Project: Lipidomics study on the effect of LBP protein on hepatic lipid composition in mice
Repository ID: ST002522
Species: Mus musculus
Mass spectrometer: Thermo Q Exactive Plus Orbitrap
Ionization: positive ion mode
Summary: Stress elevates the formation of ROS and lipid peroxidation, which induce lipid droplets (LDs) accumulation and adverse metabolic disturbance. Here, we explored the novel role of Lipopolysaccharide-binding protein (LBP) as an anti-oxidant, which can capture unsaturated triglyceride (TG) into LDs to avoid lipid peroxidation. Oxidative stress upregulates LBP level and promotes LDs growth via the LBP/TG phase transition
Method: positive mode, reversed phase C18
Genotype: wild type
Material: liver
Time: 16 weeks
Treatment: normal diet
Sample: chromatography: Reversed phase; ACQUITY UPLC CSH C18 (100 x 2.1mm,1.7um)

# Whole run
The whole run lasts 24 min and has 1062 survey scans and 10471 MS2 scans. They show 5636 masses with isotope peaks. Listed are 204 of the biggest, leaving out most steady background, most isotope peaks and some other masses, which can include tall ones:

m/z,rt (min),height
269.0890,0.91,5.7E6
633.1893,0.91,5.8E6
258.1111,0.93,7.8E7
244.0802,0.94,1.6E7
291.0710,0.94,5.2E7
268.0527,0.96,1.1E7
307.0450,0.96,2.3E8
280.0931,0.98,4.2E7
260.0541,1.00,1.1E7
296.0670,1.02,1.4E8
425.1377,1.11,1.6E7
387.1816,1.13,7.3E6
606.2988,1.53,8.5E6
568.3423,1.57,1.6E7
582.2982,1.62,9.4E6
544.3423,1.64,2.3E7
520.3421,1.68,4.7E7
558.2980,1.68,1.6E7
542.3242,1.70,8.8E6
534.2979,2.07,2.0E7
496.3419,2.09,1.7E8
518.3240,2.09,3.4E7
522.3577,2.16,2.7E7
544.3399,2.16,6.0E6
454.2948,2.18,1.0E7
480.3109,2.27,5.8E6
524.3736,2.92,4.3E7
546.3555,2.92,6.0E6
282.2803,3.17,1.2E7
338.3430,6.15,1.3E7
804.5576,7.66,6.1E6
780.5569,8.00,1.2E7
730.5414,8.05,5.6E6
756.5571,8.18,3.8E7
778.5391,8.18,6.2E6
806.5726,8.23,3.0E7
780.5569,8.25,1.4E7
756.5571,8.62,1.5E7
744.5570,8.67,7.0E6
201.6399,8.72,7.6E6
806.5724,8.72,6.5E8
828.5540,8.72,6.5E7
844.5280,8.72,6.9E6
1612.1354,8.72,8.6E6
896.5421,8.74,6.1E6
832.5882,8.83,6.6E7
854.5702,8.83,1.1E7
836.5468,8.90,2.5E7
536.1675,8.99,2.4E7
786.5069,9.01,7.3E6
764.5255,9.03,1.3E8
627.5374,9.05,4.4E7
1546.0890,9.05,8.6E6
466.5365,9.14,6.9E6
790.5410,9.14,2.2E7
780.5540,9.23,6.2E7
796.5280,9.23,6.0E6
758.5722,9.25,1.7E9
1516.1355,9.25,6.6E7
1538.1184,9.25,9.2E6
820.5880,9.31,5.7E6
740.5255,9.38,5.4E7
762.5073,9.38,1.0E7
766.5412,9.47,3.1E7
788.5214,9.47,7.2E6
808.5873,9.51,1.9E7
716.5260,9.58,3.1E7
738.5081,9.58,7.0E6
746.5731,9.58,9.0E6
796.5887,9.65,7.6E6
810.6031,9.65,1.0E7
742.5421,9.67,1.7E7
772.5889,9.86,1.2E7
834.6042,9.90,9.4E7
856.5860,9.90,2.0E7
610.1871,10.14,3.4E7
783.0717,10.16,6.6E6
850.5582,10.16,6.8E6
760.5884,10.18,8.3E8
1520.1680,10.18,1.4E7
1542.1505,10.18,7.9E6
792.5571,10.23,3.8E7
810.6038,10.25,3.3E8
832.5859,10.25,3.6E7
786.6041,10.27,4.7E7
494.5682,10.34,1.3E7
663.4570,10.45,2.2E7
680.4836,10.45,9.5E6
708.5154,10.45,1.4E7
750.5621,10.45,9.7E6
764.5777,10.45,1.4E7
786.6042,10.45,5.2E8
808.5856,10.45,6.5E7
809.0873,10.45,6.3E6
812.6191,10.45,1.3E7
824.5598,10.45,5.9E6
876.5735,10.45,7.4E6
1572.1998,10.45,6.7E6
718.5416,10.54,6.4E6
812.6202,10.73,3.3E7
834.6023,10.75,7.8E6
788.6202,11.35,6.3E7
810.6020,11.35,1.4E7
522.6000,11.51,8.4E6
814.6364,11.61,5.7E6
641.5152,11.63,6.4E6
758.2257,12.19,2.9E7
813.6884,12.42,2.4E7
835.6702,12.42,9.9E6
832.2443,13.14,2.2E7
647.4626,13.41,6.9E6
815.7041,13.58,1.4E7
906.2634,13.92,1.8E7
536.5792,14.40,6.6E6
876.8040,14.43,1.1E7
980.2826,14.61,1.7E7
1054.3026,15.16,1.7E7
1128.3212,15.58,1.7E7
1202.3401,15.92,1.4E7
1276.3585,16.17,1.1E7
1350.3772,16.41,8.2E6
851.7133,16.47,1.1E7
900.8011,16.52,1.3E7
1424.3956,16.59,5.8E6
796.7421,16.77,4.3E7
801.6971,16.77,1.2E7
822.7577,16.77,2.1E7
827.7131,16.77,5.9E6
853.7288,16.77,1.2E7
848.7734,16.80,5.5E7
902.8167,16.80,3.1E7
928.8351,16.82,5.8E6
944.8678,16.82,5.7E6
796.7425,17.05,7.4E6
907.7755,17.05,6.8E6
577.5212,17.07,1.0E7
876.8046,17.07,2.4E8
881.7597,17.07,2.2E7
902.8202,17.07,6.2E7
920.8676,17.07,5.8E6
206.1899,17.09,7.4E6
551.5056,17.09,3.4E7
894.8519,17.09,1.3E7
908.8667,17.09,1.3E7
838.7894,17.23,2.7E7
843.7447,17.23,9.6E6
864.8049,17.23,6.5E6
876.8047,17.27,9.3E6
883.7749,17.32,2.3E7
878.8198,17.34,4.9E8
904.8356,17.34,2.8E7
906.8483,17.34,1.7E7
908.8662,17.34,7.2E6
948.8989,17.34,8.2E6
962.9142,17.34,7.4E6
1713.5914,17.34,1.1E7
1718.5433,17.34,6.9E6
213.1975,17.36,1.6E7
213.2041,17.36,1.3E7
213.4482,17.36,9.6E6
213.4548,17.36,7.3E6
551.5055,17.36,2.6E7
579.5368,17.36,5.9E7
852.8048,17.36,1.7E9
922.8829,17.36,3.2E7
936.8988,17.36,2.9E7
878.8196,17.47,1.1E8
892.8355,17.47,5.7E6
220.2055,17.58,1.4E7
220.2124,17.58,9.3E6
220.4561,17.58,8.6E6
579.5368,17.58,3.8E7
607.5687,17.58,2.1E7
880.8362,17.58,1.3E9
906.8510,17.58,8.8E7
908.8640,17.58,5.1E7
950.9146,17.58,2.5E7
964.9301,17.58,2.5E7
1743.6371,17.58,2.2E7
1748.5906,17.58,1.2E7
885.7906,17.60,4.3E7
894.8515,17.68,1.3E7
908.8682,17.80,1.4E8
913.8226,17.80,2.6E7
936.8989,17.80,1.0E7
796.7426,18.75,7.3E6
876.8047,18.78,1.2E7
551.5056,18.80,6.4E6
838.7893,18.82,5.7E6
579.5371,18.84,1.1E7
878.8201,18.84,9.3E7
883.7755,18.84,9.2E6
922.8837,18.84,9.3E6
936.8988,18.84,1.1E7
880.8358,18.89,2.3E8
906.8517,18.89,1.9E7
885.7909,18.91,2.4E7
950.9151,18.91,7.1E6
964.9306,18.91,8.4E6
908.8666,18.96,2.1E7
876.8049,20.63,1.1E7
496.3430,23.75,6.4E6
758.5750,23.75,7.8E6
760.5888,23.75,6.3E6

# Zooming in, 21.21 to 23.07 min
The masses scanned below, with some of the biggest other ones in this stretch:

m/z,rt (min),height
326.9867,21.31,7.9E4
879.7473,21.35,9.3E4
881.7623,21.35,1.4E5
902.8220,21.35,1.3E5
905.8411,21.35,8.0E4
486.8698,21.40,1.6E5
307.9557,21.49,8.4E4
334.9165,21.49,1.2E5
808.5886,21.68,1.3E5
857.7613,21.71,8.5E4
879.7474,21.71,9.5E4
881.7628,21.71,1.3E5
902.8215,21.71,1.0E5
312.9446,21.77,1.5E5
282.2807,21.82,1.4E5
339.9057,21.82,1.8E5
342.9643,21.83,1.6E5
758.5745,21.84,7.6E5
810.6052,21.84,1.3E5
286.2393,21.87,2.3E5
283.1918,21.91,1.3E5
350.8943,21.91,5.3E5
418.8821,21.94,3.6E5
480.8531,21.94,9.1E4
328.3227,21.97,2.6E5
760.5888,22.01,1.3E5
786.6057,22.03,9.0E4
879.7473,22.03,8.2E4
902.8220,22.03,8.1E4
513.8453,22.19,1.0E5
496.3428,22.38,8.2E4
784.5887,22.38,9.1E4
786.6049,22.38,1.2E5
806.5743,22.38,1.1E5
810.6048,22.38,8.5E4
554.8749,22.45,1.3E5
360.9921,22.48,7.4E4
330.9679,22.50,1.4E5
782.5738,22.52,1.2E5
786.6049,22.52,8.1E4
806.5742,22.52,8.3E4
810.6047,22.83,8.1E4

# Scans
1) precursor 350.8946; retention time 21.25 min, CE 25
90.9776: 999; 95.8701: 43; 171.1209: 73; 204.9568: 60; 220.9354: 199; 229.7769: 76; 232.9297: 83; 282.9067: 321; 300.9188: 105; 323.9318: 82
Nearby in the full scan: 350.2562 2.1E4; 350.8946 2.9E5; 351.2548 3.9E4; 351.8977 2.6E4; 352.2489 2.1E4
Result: Likely inorganic or metal-containing ion.

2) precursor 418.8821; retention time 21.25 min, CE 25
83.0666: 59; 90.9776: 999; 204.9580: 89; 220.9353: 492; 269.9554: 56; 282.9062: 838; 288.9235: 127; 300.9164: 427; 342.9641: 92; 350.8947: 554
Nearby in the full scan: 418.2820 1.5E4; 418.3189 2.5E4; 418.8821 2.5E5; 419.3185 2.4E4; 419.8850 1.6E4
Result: Likely inorganic or metal-containing ion.

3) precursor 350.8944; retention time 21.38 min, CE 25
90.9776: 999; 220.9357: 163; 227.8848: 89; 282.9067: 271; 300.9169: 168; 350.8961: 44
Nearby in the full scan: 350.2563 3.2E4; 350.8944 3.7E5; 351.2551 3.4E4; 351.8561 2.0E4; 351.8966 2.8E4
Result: Likely inorganic or metal-containing ion.

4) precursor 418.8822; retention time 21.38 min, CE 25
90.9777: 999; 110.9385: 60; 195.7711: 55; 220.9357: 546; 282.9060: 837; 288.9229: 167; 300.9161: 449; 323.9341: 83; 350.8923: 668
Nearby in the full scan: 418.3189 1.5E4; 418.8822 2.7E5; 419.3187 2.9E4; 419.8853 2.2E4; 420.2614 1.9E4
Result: Likely inorganic or metal-containing ion.

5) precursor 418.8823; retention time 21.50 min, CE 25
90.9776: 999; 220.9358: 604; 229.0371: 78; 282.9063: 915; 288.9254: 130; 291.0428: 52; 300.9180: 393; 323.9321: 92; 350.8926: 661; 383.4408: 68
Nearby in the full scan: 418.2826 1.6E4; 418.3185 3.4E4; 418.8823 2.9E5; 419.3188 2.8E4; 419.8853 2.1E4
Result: Likely inorganic or metal-containing ion.

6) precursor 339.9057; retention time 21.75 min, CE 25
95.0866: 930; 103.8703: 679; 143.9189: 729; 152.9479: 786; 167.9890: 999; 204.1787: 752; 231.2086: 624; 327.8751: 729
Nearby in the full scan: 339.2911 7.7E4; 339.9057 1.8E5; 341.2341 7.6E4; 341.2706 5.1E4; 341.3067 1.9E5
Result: Likely inorganic or metal-containing ion.

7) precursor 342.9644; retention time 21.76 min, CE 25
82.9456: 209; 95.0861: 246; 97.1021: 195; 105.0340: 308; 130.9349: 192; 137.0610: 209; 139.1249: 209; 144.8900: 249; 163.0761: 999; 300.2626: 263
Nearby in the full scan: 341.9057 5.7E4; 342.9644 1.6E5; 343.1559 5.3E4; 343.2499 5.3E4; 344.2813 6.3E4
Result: Low-mass fragments fit 137.0610 C8H9O2+, 97.1021 C7H13+, 95.0861 C7H11+.

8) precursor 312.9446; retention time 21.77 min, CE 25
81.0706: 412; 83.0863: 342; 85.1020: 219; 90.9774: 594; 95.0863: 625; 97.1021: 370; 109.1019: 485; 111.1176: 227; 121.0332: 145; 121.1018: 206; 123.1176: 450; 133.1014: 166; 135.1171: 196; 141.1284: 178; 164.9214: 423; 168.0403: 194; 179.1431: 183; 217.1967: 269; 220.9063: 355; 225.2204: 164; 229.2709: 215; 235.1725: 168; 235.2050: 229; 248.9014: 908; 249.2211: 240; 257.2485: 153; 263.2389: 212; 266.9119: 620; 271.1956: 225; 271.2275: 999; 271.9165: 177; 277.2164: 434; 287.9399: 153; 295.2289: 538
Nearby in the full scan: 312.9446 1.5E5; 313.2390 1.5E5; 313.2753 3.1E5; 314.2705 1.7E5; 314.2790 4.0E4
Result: Low-mass fragments fit 111.1176 C8H15+, 109.1019 C8H13+, 97.1021 C7H13+, 95.0863 C7H11+, 85.1020 C6H13+, 83.0863 C6H11+, 81.0706 C6H9+. The spectrum may be mixed.

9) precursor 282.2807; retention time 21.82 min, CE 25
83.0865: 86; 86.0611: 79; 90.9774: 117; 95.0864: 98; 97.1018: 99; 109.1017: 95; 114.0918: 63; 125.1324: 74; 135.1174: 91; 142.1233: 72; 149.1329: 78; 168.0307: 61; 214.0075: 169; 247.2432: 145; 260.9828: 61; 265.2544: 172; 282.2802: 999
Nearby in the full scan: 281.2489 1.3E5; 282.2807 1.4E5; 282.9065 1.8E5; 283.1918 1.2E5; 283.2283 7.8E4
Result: The ion is C18H36NO+. Likely class: Fatty Acyls.
Peak formulas, by exact mass: 83.0865 C6H11+; 86.0611 C4H8NO+; 95.0864 C7H11+; 97.1018 C7H13+; 109.1017 C8H13+; 114.0918 C6H12NO+; 135.1174 C10H15+; 142.1233 C8H16NO+; 149.1329 C11H17+; 247.2432 C18H31+; 265.2544 C18H33O+; 282.2802 C18H36NO+ precursor

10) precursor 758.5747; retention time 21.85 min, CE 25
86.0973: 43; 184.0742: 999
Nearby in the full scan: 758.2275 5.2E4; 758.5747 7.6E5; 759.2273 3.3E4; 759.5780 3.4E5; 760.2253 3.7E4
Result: Lipid PC 34:2 (C42H80NO8P, [M+H]+); chains and positions are not fixed.
Peak formulas, by exact mass: 86.0973 C5H12N+; 184.0742 C5H15NO4P+

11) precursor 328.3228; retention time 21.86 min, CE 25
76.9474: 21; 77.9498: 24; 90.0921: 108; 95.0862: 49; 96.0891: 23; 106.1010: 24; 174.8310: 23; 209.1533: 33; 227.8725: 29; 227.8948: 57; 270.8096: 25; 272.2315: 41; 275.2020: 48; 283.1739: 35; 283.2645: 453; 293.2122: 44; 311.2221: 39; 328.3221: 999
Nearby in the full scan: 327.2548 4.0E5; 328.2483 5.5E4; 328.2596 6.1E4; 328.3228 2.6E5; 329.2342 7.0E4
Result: Ion formula probably C20H42NO2+. This spectrum alone may not be enough to confirm it.

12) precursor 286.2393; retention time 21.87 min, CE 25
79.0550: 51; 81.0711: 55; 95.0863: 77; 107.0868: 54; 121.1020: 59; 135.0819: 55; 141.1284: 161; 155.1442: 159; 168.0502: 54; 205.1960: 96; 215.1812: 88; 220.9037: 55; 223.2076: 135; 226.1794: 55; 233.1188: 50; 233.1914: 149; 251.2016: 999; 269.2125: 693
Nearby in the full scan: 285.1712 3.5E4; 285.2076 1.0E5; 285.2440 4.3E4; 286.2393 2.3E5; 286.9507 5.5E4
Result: Likely formula C16H28O3 ([M+NH4]+, ion C16H32NO3+).
Peak formulas, by exact mass: 79.0550 C6H7+; 81.0711 C6H9+; 95.0863 C7H11+; 107.0868 C8H11+; 121.1020 C9H13+; 135.0819 C9H11O+; 141.1284 C9H17O+; 155.1442 C10H19O+; 205.1960 C15H25+; 215.1812 C16H23+; 223.2076 C15H27O+; 233.1914 C16H25O+; 269.2125 C16H29O3+

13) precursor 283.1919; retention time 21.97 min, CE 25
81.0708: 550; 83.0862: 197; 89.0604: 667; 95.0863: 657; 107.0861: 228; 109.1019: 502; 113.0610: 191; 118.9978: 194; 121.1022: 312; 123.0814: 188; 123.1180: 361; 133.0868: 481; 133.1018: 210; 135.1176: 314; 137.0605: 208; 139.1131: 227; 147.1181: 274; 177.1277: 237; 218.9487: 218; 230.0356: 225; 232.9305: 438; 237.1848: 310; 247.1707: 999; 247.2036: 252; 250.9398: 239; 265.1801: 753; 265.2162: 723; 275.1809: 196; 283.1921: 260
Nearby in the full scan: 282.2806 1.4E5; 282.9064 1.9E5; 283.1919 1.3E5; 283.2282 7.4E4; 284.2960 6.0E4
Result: The ion is C16H27O4+.
Peak formulas, by exact mass: 81.0708 C6H9+; 83.0862 C6H11+; 95.0863 C7H11+; 107.0861 C8H11+; 109.1019 C8H13+; 113.0610 C6H9O2+; 121.1022 C9H13+; 123.0814 C8H11O+; 123.1180 C9H15+; 133.1018 C10H13+; 135.1176 C10H15+; 137.0605 C8H9O2+; 139.1131 C9H15O+; 147.1181 C11H15+; 247.1707 C16H23O2+; 283.1921 C16H27O4+ precursor

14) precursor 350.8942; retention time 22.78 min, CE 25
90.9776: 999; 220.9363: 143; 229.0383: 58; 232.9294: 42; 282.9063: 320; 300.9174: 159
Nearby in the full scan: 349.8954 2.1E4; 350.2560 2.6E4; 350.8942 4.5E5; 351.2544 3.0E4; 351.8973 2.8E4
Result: Likely inorganic or metal-containing ion.

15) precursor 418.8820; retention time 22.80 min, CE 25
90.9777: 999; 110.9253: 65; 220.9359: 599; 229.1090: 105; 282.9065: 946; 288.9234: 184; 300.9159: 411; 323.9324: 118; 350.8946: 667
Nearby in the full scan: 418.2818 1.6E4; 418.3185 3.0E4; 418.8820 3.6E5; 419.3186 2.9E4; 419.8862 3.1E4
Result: Likely inorganic or metal-containing ion.

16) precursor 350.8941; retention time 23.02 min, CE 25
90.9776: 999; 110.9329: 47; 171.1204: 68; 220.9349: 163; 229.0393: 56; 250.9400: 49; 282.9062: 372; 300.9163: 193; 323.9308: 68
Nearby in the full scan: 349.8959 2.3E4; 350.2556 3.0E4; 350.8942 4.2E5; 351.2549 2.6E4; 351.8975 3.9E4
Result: Likely inorganic or metal-containing ion.

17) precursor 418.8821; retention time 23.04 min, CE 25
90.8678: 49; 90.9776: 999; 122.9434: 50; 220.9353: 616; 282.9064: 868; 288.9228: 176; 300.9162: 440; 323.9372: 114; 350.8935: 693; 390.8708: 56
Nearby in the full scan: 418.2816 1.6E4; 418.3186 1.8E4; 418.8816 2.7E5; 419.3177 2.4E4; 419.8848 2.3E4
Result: Likely inorganic or metal-containing ion.

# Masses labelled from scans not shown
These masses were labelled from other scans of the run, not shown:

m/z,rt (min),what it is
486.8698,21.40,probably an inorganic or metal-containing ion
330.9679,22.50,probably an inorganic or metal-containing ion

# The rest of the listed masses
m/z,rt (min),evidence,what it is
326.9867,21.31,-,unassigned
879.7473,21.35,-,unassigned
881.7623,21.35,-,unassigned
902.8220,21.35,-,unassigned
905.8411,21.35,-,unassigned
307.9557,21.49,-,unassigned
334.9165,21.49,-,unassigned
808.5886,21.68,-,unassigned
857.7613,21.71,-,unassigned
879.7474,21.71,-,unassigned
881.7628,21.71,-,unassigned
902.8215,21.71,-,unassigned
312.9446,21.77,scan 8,unassigned
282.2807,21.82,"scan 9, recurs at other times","C18H36NO+ (perhaps background, or a peak's tail)"
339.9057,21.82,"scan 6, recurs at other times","probably an inorganic or metal-containing ion (perhaps background, or a peak's tail)"
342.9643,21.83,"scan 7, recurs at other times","unassigned (perhaps background, or a peak's tail)"
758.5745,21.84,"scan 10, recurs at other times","PC 34:2, C42H80NO8P [M+H]+ (perhaps background, or a peak's tail)"
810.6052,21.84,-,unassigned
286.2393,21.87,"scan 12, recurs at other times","probably C16H28O3 [M+NH4]+ (perhaps background, or a peak's tail)"
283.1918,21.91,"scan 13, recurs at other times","C16H27O4+ (perhaps background, or a peak's tail)"
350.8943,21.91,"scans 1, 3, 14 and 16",probably an inorganic or metal-containing ion
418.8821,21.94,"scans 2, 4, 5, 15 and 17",probably an inorganic or metal-containing ion
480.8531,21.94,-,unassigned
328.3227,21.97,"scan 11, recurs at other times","tentatively C20H42NO2+ (perhaps background, or a peak's tail)"
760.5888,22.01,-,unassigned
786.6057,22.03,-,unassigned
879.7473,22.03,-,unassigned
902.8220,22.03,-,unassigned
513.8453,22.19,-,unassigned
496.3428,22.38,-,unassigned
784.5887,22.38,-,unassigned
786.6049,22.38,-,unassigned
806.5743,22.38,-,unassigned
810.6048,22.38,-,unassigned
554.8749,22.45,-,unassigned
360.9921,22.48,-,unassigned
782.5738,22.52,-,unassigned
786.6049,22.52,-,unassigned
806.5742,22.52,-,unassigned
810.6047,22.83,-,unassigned